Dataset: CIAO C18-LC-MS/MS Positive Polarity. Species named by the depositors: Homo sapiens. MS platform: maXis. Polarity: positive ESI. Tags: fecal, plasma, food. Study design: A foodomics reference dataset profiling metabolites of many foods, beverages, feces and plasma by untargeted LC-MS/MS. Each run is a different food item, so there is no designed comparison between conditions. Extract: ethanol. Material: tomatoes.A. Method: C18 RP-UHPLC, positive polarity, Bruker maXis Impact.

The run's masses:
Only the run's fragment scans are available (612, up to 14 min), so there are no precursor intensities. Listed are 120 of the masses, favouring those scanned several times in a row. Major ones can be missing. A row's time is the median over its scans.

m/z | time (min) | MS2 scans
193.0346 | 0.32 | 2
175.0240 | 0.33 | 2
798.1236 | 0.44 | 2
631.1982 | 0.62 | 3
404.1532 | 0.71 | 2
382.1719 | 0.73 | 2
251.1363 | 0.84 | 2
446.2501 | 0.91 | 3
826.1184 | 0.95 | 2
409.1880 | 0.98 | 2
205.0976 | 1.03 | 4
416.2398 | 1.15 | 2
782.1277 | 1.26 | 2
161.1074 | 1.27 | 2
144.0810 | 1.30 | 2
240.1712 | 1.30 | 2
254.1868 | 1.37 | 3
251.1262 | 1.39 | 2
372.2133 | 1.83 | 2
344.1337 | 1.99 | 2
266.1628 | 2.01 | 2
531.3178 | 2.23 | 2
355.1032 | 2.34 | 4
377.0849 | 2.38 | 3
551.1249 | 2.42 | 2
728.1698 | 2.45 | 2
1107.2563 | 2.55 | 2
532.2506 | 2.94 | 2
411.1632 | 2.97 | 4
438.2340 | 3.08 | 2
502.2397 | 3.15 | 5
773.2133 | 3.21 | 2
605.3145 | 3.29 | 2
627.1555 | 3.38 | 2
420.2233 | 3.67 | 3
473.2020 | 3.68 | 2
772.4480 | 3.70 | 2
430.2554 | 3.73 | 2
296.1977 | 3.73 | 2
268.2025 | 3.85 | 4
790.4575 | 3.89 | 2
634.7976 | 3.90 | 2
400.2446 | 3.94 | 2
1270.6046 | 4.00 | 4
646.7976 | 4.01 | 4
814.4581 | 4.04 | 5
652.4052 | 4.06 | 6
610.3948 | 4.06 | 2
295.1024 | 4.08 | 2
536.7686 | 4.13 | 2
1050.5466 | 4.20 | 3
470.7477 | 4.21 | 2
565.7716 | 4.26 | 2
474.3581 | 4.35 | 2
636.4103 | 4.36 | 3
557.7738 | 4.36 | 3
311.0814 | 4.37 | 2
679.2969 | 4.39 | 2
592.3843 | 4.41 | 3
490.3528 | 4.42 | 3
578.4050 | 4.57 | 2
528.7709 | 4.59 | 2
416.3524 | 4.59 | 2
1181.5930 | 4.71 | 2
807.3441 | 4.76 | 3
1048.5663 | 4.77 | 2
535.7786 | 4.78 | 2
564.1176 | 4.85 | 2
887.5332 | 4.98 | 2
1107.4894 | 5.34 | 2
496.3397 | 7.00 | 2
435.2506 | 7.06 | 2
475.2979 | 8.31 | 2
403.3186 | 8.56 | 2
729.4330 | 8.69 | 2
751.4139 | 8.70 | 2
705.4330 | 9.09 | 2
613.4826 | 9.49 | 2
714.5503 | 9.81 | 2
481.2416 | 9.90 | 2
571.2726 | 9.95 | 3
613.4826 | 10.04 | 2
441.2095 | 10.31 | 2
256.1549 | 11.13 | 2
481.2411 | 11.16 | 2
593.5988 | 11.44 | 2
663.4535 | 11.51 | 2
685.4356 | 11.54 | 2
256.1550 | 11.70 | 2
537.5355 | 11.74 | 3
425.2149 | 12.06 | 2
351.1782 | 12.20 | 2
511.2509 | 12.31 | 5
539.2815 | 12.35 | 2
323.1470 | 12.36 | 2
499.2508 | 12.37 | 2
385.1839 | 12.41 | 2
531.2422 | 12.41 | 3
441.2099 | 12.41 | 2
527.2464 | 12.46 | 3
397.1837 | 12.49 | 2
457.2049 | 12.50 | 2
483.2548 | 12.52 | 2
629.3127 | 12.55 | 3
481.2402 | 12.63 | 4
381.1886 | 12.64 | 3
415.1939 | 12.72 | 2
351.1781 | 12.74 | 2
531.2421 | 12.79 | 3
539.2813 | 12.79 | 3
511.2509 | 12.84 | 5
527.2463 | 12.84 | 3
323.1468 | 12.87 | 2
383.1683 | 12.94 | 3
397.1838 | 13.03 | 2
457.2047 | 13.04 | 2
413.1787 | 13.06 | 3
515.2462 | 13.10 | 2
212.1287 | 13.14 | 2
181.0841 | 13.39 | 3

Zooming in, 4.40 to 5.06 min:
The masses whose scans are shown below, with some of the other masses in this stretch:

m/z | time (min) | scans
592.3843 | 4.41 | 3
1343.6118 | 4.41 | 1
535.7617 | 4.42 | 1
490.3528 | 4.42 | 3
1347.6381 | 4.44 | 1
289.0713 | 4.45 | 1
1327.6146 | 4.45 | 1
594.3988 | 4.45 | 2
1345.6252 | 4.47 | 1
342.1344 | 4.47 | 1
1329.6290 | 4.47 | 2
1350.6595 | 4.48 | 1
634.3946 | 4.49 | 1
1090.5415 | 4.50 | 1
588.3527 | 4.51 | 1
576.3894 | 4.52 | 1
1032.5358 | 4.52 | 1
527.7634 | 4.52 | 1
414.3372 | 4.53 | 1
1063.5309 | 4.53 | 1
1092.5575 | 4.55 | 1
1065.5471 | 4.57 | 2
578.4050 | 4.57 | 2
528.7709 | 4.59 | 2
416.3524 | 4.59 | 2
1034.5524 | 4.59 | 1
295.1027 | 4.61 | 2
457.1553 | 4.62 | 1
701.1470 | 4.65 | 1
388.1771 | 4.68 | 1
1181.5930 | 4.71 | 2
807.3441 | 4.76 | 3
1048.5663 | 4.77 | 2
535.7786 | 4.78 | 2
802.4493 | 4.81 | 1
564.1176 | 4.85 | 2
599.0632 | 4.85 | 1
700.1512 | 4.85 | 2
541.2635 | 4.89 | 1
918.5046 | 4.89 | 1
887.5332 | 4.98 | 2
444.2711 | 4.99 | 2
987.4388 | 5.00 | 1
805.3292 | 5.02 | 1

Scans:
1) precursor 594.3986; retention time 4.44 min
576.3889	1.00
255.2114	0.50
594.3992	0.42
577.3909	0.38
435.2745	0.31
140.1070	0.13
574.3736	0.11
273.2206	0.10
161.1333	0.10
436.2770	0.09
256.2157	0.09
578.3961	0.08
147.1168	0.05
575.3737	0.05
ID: Likely formula C33H55NO8 ([M+H]+, ion C33H56NO8+). Confidence 0.94. Likely class: Steroids and steroid derivatives.
Possible structures for C33H55NO8 [M+H]+ (probability): CC1CNC2(OC3CC4C5CCC6CC(OC7OC(CO)C(O)C(O)C7O)CCC6(C)C5CCC4(C)C3C2C)C(O)C1 (in silico) (18%); something else (82%)
Peaks: 594.3992 = C33H56NO8+ (precursor); 576.3889 = C33H54NO7+ loss of H2O; 435.2745 = C25H39O6+ loss of C8H17NO2; 273.2206 = C19H29O+; 255.2114 = C19H27+; 161.1333 = C12H17+; 147.1168 = C11H15+; 140.1070 = C8H14NO+

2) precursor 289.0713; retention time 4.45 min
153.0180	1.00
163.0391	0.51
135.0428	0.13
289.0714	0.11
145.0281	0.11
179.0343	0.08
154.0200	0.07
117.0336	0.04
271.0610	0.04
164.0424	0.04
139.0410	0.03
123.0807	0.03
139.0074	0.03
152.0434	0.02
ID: C15H12O6, seen as [M+H]+. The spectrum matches Eriodictyol, Oc1cc(C2CC(=O)c3c(O)cc(O)cc3O2)ccc1O (MSI level 2). The spectrum does not separate it from 3-(3,4-Dihydroxyphenyl)-1-(2,4,6-trihydroxyphenyl)prop-2-en-1-one (O=C(C=Cc1ccc(O)c(O)c1)c1c(O)cc(O)cc1O). (Phenylpropanoids and polyketides / Flavonoids).
Peaks: 289.0714 = C15H13O6+ (precursor); 271.0610 = C15H11O5+ loss of H2O; 179.0343 = C9H7O4+ loss of C6H6O2; 163.0391 = C9H7O3+ loss of C6H6O3; 153.0180 = C7H5O4+ loss of C8H8O2; 145.0281 = C9H5O2+ loss of C6H8O4; 117.0336 = C8H5O+ loss of C7H8O5

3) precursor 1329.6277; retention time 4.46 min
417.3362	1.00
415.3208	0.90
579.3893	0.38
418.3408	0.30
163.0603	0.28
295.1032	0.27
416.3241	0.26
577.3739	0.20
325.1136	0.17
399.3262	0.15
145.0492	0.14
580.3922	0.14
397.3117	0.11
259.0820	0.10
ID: Best ion formula, uncertain: C61H101O31+. Confidence 0.53.
Peaks: 417.3362 = C27H45O3+; 415.3208 = C27H43O3+; 399.3262 = C27H43O2+; 397.3117 = C27H41O2+; 325.1136 = C12H21O10+; 295.1032 = C11H19O9+; 259.0820 = C11H15O7+; 163.0603 = C6H11O5+; 145.0492 = C6H9O4+

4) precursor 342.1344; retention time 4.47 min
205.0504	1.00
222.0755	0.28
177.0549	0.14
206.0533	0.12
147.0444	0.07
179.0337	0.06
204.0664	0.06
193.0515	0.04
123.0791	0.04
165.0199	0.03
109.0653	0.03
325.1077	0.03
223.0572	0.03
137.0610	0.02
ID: Likely O=C1CC(c2ccc(O)cc2)Oc2cc(O)c(C3CCCN3)c(O)c21 (C19H19NO5, [M+H]+). Confidence 0.76. Likely class: Flavonoids.
Possible structures for C19H19NO5 [M+H]+ (probability): O=C1CC(c2ccc(O)cc2)Oc2cc(O)c(C3CCCN3)c(O)c21 (76%); something else (24%)
Peaks: 222.0755 = C11H12NO4+ loss of C8H8O; 205.0504 = C11H9O4+ loss of C8H11NO; 204.0664 = C11H10NO3+ loss of C8H10O2; 179.0337 = C9H7O4+ loss of C10H13NO; 177.0549 = C10H9O3+ loss of C9H11NO2; 147.0444 = C9H7O2+ loss of C10H13NO3

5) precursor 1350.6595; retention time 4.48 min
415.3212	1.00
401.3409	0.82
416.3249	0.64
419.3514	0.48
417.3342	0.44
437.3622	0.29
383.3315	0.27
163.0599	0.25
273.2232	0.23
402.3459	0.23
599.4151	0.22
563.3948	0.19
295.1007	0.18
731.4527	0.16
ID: No formula scored well. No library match.

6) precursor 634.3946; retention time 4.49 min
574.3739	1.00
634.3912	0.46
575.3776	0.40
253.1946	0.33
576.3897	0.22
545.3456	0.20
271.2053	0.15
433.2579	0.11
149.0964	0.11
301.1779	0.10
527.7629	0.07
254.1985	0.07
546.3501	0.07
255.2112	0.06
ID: Likely formula C35H55NO9 ([M+H]+, ion C35H56NO9+). Confidence 0.95. Likely class: Steroids and steroid derivatives.
Possible structures for C35H55NO9 [M+H]+ (probability): CC(=O)OC1CC(C)CNC12OC1CC3C4CC=C5CC(OC6OC(CO)C(O)C(O)C6O)CCC5(C)C4CCC3(C)C1C2C (in silico) (19%); something else (81%)
Peaks: 634.3912 = C35H56NO9+ (precursor); 576.3897 = C33H54NO7+ loss of C2H2O2; 574.3739 = C33H52NO7+ loss of C2H4O2; 545.3456 = C32H49O7+ loss of C3H7NO2; 433.2579 = C25H37O6+; 271.2053 = C19H27O+; 255.2112 = C19H27+; 253.1946 = C19H25+; 149.0964 = C10H13O+

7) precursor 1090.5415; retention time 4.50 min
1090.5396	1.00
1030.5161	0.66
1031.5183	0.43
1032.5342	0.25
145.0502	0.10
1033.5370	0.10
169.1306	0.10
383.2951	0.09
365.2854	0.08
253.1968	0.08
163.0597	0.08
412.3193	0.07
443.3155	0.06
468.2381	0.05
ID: Likely formula C52H83NO23 ([M+H]+, ion C52H84NO23+).

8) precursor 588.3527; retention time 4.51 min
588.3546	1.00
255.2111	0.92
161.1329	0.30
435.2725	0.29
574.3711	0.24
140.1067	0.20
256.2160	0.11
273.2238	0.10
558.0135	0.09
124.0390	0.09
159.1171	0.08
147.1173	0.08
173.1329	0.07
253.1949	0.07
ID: By mass alone: 173.1329 C13H17+, 161.1329 C12H17+, 159.1171 C12H15+, 147.1173 C11H15+. No formula scored well. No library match.

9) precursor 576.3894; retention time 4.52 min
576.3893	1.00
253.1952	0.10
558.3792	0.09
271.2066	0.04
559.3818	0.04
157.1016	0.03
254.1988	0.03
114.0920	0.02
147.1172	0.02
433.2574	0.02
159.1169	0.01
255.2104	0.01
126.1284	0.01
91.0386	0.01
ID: [M+H]+ of C33H53NO7; a weak lead is 3beta-{O-glucopyranosyloxy}-22alphaN-spirosol-5-ene, CC1CCC2(NC1)OC1CC3C4CC=C5CC(OC6OC(CO)C(O)C(O)C6O)CCC5(C)C4CCC3(C)C1C2C or something close to it. Confidence 0.56. Likely class: Steroids and steroid derivatives.
Peaks: 576.3893 = C33H54NO7+ (precursor); 558.3792 = C33H52NO6+ loss of H2O; 433.2574 = C25H37O6+ loss of C8H17NO; 271.2066 = C19H27O+; 255.2104 = C19H27+; 253.1952 = C19H25+; 159.1169 = C12H15+; 157.1016 = C12H13+; 147.1172 = C11H15+; 126.1284 = C8H16N+; 114.0920 = C6H12NO+; 91.0386 = C3H7O3+

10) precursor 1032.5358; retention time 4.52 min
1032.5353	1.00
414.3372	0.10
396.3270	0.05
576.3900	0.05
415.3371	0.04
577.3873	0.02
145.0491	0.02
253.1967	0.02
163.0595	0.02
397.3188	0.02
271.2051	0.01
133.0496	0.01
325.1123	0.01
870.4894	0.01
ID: Likely formula C50H81NO21 ([M+H]+, ion C50H82NO21+). Confidence 0.89. Likely class: Steroids and steroid derivatives.
Possible structures for C50H81NO21 [M+H]+ (probability): Dehydrotomatine, CC1CCC2(NC1)OC1CC3C4CC=C5CC(OC6OC(CO)C(OC7OC(CO)C(O)C(OC8OCC(O)C(O)C8O)C7OC7OC(CO)C(O)C(O)C7O)C(O)C6O)CCC5(C)C4CCC3(C)C1C2C (29%); CC1CCC2(C)C(=NC1)OC1CC3C4CCC5CC(OC6OC(CO)C(OC7OC(CO)C(O)C(OC8OCC(O)C(O)C8O)C7OC7OC(CO)C(O)C(O)C7O)C(O)C6O)CCC5(C)C4CCC3(C)C12 (9%); CC1CC(O)C2C(C)C3C(CC4C5CC=C6CC(OC7OC(CO)C(OC8OC(CO)C(O)C(OC9OCC(O)C(O)C9O)C8OC8OC(CO)C(O)C(O)C8O)C(O)C7O)CCC6(C)C5CCC43C)N2C1 (6%); something else (56%)
Peaks: 1032.5353 = C50H82NO21+ (precursor); 577.3873 = C37H53O5+; 576.3900 = C33H54NO7+; 415.3371 = C31H43+; 414.3372 = C27H44NO2+; 396.3270 = C27H42NO+; 325.1123 = C12H21O10+; 271.2051 = C19H27O+; 163.0595 = C6H11O5+; 145.0491 = C6H9O4+; 133.0496 = C5H9O4+

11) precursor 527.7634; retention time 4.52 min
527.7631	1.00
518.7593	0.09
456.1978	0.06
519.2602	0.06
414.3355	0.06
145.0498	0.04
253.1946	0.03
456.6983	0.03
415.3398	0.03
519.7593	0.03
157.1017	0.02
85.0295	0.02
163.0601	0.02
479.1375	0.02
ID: By mass alone: 157.1017 C12H13+, 145.0498 C6H9O4+. No formula scored well. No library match.

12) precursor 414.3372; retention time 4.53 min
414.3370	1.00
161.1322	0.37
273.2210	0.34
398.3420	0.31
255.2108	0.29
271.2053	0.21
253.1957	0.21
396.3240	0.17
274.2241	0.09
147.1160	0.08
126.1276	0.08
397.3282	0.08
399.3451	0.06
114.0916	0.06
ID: The ion is C27H44NO2+. Confidence 1.00. Likely class: Steroids and steroid derivatives. Possibly formed in the source.
Peaks: 414.3370 = C27H44NO2+ (precursor); 273.2210 = C19H29O+ loss of C8H15NO; 271.2053 = C19H27O+ loss of C8H17NO; 255.2108 = C19H27+ loss of C8H17NO2; 253.1957 = C19H25+ loss of C8H19NO2; 161.1322 = C12H17+; 147.1160 = C11H15+; 126.1276 = C8H16N+; 114.0916 = C6H12NO+

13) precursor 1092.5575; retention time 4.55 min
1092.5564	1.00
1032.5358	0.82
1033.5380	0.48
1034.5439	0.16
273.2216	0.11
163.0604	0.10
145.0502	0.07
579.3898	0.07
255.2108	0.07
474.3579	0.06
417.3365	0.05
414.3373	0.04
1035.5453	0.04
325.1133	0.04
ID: Best ion formula, uncertain: C52H86NO23+. Confidence 0.53.
Possible structures for C52H85NO23 [M+H]+ (probability): CC(=O)OC1CC(C)CNC12OC1CC3C4CCC5CC(OC6OC(CO)C(OC7OC(CO)C(O)C(OC8OCC(O)C(O)C8O)C7OC7OC(CO)C(O)C(O)C7O)C(O)C6O)CCC5(C)C4CCC3(C)C1C2C (40%); something else (60%)
Peaks: 1092.5564 = C52H86NO23+ (precursor); 1032.5358 = C50H82NO21+ loss of C2H4O2; 474.3579 = C29H48NO4+; 417.3365 = C27H45O3+; 414.3373 = C27H44NO2+; 325.1133 = C12H21O10+; 273.2216 = C19H29O+; 255.2108 = C19H27+; 163.0604 = C6H11O5+; 145.0502 = C6H9O4+

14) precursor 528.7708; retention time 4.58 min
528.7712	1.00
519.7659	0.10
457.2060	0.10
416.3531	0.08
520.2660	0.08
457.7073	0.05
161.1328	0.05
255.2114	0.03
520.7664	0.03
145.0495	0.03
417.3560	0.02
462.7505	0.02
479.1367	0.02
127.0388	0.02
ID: By mass alone: 161.1328 C12H17+. No formula scored well. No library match.

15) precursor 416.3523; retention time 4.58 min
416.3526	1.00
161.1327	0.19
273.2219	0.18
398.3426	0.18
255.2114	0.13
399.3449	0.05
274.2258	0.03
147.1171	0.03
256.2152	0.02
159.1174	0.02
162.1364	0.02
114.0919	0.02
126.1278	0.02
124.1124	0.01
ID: Putatively Tomatidine (C27H45NO2, [M+H]+): CC1CCC2(NC1)OC1CC3C4CCC5CC(O)CCC5(C)C4CCC3(C)C1C2C. Belongs to Lipids and lipid-like molecules / Steroids and steroid derivatives.
Peaks: 416.3526 = C27H46NO2+ (precursor); 398.3426 = C27H44NO+ loss of H2O; 273.2219 = C19H29O+ loss of C8H17NO; 255.2114 = C19H27+ loss of C8H19NO2; 161.1327 = C12H17+; 159.1174 = C12H15+; 147.1171 = C11H15+; 126.1278 = C8H16N+; 124.1124 = C8H14N+; 114.0919 = C6H12NO+

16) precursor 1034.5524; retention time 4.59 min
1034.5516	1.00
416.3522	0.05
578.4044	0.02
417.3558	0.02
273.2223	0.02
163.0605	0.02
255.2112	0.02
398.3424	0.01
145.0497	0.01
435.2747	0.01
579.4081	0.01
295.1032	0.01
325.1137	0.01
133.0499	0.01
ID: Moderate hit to Tomatine, CC1CCC2(NC1)OC1CC3C4CCC5CC(OC6OC(CO)C(OC7OC(CO)C(O)C(OC8OCC(O)C(O)C8O)C7OC7OC(CO)C(O)C(O)C7O)C(O)C6O)CCC5(C)C4CCC3(C)C1C2C; C50H83NO21 as [M+H]+. The formula is firmer than the structure. Compound class: Steroids and steroid derivatives.
Peaks: 1034.5516 = C50H84NO21+ (precursor); 578.4044 = C33H56NO7+; 435.2747 = C25H39O6+; 416.3522 = C27H46NO2+; 398.3424 = C27H44NO+; 325.1137 = C12H21O10+; 295.1032 = C11H19O9+; 273.2223 = C19H29O+; 255.2112 = C19H27+; 163.0605 = C6H11O5+; 145.0497 = C6H9O4+; 133.0499 = C5H9O4+

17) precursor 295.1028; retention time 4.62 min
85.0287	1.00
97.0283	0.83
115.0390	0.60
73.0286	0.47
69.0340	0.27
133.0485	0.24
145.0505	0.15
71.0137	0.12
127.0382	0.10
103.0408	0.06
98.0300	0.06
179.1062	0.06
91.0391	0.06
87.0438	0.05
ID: The ion is C11H19O9+. Confidence 1.00.
Peaks: 145.0505 = C6H9O4+ loss of C5H10O5; 127.0382 = C6H7O3+ loss of C5H12O6; 115.0390 = C5H7O3+ loss of C6H12O6; 97.0283 = C5H5O2+ loss of C6H14O7; 91.0391 = C3H7O3+; 87.0438 = C4H7O2+; 85.0287 = C4H5O2+; 73.0286 = C3H5O2+; 71.0137 = C3H3O2+; 69.0340 = C4H5O+

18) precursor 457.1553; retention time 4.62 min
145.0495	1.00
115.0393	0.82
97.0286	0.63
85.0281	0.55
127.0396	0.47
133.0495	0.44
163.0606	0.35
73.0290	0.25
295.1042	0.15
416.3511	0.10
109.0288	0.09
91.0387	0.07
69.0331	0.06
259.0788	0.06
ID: The ion is C17H29O14+. Confidence 0.97. Likely class: Organooxygen compounds.
Peaks: 163.0606 = C6H11O5+; 145.0495 = C6H9O4+; 133.0495 = C5H9O4+; 127.0396 = C6H7O3+; 115.0393 = C5H7O3+; 109.0288 = C6H5O2+; 97.0286 = C5H5O2+; 91.0387 = C3H7O3+; 85.0281 = C4H5O2+; 73.0290 = C3H5O2+; 69.0331 = C4H5O+

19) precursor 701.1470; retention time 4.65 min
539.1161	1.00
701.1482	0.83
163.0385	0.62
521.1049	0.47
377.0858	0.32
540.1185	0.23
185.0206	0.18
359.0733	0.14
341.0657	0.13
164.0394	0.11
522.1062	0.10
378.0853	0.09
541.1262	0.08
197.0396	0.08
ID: [M+Na]+ of C34H30O15; best candidate, uncertain: 3,4,5-tricaffeoylquinic acid, O=C(C=Cc1ccc(O)c(O)c1)OC1CC(O)(C(=O)O)CC(OC(=O)C=Cc2ccc(O)c(O)c2)C1OC(=O)C=Cc1ccc(O)c(O)c1. Confidence 0.51. Likely class: Organooxygen compounds.
Possible structures for C34H30O15 [M+Na]+ (probability): 3,4,5-tricaffeoylquinic acid, O=C(C=Cc1ccc(O)c(O)c1)OC1CC(O)(C(=O)O)CC(OC(=O)C=Cc2ccc(O)c(O)c2)C1OC(=O)C=Cc1ccc(O)c(O)c1 (51%); 1,3,5-Tricaffeoylquinic acid, O=C(C=Cc1ccc(O)c(O)c1)OC1CC(OC(=O)C=Cc2ccc(O)c(O)c2)(C(=O)O)CC(OC(=O)C=Cc2ccc(O)c(O)c2)C1O (11%); O=C(C=Cc1ccc(O)c(O)c1)OC1CC(OC(=O)C=Cc2ccc(O)c(O)c2)(C(=O)O)CC(O)C1OC(=O)C=Cc1ccc(O)c(O)c1 (5%); O=C(C=Cc1ccc(O)c(O)c1)OC1CCC(O)(C(=O)O)C(OC(=O)C=Cc2ccc(O)c(O)c2)C1OC(=O)C=Cc1ccc(O)c(O)c1 (5%); something else (28%)
Peaks: 701.1482 = C34H30NaO15+ (precursor); 539.1161 = C25H24NaO12+ loss of C9H6O3; 521.1049 = C25H22NaO11+ loss of C9H8O4; 359.0733 = C16H16NaO8+; 341.0657 = C18H13O7+; 185.0206 = C9H6NaO3+; 163.0385 = C9H7O3+

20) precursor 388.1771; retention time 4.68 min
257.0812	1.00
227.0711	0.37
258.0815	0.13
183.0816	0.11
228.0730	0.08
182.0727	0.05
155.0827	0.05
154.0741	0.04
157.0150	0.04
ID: Likely formula C21H22O6 ([M+NH4]+, ion C21H26NO6+). Confidence 0.86.
Peaks: 257.0812 = C15H13O4+ loss of C6H13NO2; 227.0711 = C14H11O3+ loss of C7H15NO3; 183.0816 = C13H11O+

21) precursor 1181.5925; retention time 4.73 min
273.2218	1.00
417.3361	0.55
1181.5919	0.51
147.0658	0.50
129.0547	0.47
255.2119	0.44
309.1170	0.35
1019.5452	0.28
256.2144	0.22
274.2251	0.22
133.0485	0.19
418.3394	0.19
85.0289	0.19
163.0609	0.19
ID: The ion is C56H93O26+. Confidence 0.99. Likely class: Steroids and steroid derivatives.
Peaks: 1181.5919 = C56H93O26+ (precursor); 1019.5452 = C50H83O21+ loss of C6H10O5; 417.3361 = C27H45O3+; 309.1170 = C12H21O9+; 273.2218 = C19H29O+; 255.2119 = C19H27+; 163.0609 = C6H11O5+; 147.0658 = C6H11O4+; 129.0547 = C6H9O3+; 85.0289 = C4H5O2+

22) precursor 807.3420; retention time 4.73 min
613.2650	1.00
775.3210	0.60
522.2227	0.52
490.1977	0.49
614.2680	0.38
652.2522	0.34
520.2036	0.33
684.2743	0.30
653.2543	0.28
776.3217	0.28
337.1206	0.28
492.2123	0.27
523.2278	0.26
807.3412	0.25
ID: Likely formula C41H50N4O13 ([M+H]+, ion C41H51N4O13+). Confidence 0.91. Likely class: Tetrapyrroles and derivatives.
Possible structures for C41H50N4O13 [M+H]+ (probability): C=CC1=C(C)C(Cc2[nH]c(C3c4[nH]c(Cc5[nH]c(C=O)c(C)c5CCOC5OC(CO)C(O)C(O)C5O)c(C)c4C(=O)C3C(=O)OC)c(CCC(=O)O)c2C)NC1=O (50%); something else (50%)
Peaks: 807.3412 = C41H51N4O13+ (precursor); 775.3210 = C40H47N4O12+ loss of CH4O; 684.2743 = C34H42N3O12+ loss of C7H9NO; 523.2278 = C25H35N2O10+; 522.2227 = C28H32N3O7+; 520.2036 = C22H34NO13+; 492.2123 = C27H30N3O6+; 490.1977 = C27H28N3O6+; 337.1206 = C7H21N4O11+

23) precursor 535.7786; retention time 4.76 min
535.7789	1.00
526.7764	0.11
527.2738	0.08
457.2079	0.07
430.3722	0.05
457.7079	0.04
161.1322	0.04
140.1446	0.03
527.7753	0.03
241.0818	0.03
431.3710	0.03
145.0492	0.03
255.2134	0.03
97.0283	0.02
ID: By mass alone: 161.1322 C12H17+. No formula scored well. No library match.

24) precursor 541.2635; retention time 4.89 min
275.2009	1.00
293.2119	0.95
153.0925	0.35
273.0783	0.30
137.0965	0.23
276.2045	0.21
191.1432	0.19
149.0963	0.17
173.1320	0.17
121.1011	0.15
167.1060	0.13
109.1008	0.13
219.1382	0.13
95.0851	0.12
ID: The ion is C27H41O11+. Confidence 0.98.
Peaks: 293.2119 = C18H29O3+; 275.2009 = C18H27O2+; 219.1382 = C14H19O2+; 191.1432 = C13H19O+; 173.1320 = C13H17+; 167.1060 = C10H15O2+; 149.0963 = C10H13O+; 137.0965 = C9H13O+; 121.1011 = C9H13+; 109.1008 = C8H13+; 95.0851 = C7H11+

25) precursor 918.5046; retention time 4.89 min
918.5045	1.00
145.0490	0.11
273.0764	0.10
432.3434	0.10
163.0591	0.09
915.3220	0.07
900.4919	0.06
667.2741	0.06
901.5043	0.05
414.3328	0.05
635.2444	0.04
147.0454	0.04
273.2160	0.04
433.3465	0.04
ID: Best ion formula, uncertain: C45H76NO18+. Confidence 0.52.
Peaks: 918.5045 = C45H76NO18+ (precursor); 901.5043 = C45H75NO17+•; 900.4919 = C45H74NO17+ loss of H2O; 635.2444 = C27H41NO16+•; 273.0764 = C15H13O5+; 145.0490 = C6H9O4+

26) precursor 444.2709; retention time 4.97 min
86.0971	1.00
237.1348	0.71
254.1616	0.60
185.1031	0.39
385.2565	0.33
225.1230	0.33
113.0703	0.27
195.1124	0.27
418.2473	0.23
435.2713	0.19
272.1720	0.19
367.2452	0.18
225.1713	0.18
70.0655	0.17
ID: By mass alone: 113.0703 C5H9N2O+, 86.0971 C5H12N+, 70.0655 C4H8N+. No formula scored well. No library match.

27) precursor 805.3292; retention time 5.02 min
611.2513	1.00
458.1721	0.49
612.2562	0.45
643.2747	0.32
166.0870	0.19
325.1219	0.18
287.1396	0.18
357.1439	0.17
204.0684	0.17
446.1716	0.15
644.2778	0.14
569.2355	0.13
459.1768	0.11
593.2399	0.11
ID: [M+H]+ of C41H48N4O13. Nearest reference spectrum Ep-PxB-5, C=CC1=C(C)C(=Cc2[nH]c(C3c4[nH]c(Cc5[nH]c(C=O)c(C)c5CCOC5OC(CO)C(O)C(O)C5O)c(C)c4C(=O)C3C(=O)OC)c(CCC(=O)O)c2C)NC1=O; the fit is partial, so an isomer is as likely.
Peaks: 569.2355 = C26H37N2O12+; 458.1721 = C26H24N3O5+; 446.1716 = C25H24N3O5+; 357.1439 = C19H21N2O5+; 325.1219 = C23H17O2+; 287.1396 = C16H19N2O3+; 204.0684 = C14H8N2+•; 166.0870 = C9H12NO2+

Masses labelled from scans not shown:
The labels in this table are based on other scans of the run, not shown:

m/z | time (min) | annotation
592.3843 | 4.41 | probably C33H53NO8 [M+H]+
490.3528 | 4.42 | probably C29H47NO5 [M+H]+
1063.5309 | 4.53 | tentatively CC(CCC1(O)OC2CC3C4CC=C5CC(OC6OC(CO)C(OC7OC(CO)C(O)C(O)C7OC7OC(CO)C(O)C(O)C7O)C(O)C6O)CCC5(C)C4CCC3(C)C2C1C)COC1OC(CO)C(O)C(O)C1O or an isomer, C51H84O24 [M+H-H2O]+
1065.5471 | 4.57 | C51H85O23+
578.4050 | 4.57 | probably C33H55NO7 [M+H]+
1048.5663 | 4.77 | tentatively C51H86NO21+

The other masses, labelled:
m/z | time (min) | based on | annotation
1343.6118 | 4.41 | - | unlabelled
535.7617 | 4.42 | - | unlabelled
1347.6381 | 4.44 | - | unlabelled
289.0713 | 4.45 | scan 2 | putatively Eriodictyol or an isomer, C15H12O6 [M+H]+
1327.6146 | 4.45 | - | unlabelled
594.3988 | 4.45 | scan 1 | probably C33H55NO8 [M+H]+
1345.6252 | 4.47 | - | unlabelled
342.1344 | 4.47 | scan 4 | likely O=C1CC(c2ccc(O)cc2)Oc2cc(O)c(C3CCCN3)c(O)c21, C19H19NO5 [M+H]+
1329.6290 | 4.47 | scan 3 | tentatively C61H101O31+
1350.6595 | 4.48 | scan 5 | unlabelled
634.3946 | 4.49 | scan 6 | probably C35H55NO9 [M+H]+
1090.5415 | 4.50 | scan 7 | probably C52H83NO23 [M+H]+
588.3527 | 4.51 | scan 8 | unlabelled
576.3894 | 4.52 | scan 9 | tentatively 3beta-{O-glucopyranosyloxy}-22alphaN-spirosol-5-ene or an isomer, C33H53NO7 [M+H]+
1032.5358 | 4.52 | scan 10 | probably C50H81NO21 [M+H]+
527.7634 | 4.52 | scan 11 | unlabelled
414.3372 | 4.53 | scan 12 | C27H44NO2+
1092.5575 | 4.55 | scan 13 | tentatively C52H86NO23+
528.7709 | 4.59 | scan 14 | unlabelled
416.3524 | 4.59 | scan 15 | putatively Tomatidine, C27H45NO2 [M+H]+
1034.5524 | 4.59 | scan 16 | tentatively Tomatine or an isomer, C50H83NO21 [M+H]+
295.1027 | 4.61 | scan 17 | C11H19O9+
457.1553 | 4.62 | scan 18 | C17H29O14+
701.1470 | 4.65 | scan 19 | tentatively 3,4,5-tricaffeoylquinic acid, C34H30O15 [M+Na]+
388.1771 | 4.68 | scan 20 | probably C21H22O6 [M+NH4]+
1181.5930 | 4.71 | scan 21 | C56H93O26+
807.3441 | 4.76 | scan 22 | probably C41H50N4O13 [M+H]+
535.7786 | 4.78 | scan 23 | unlabelled
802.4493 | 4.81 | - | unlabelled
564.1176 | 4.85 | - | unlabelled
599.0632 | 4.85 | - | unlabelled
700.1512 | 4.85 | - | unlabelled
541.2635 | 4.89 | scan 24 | C27H41O11+
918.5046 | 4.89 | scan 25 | tentatively C45H76NO18+
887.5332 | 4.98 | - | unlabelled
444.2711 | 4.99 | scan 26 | unlabelled
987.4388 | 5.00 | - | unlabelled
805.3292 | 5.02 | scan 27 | tentatively Ep-PxB-5 or an isomer, C41H48N4O13 [M+H]+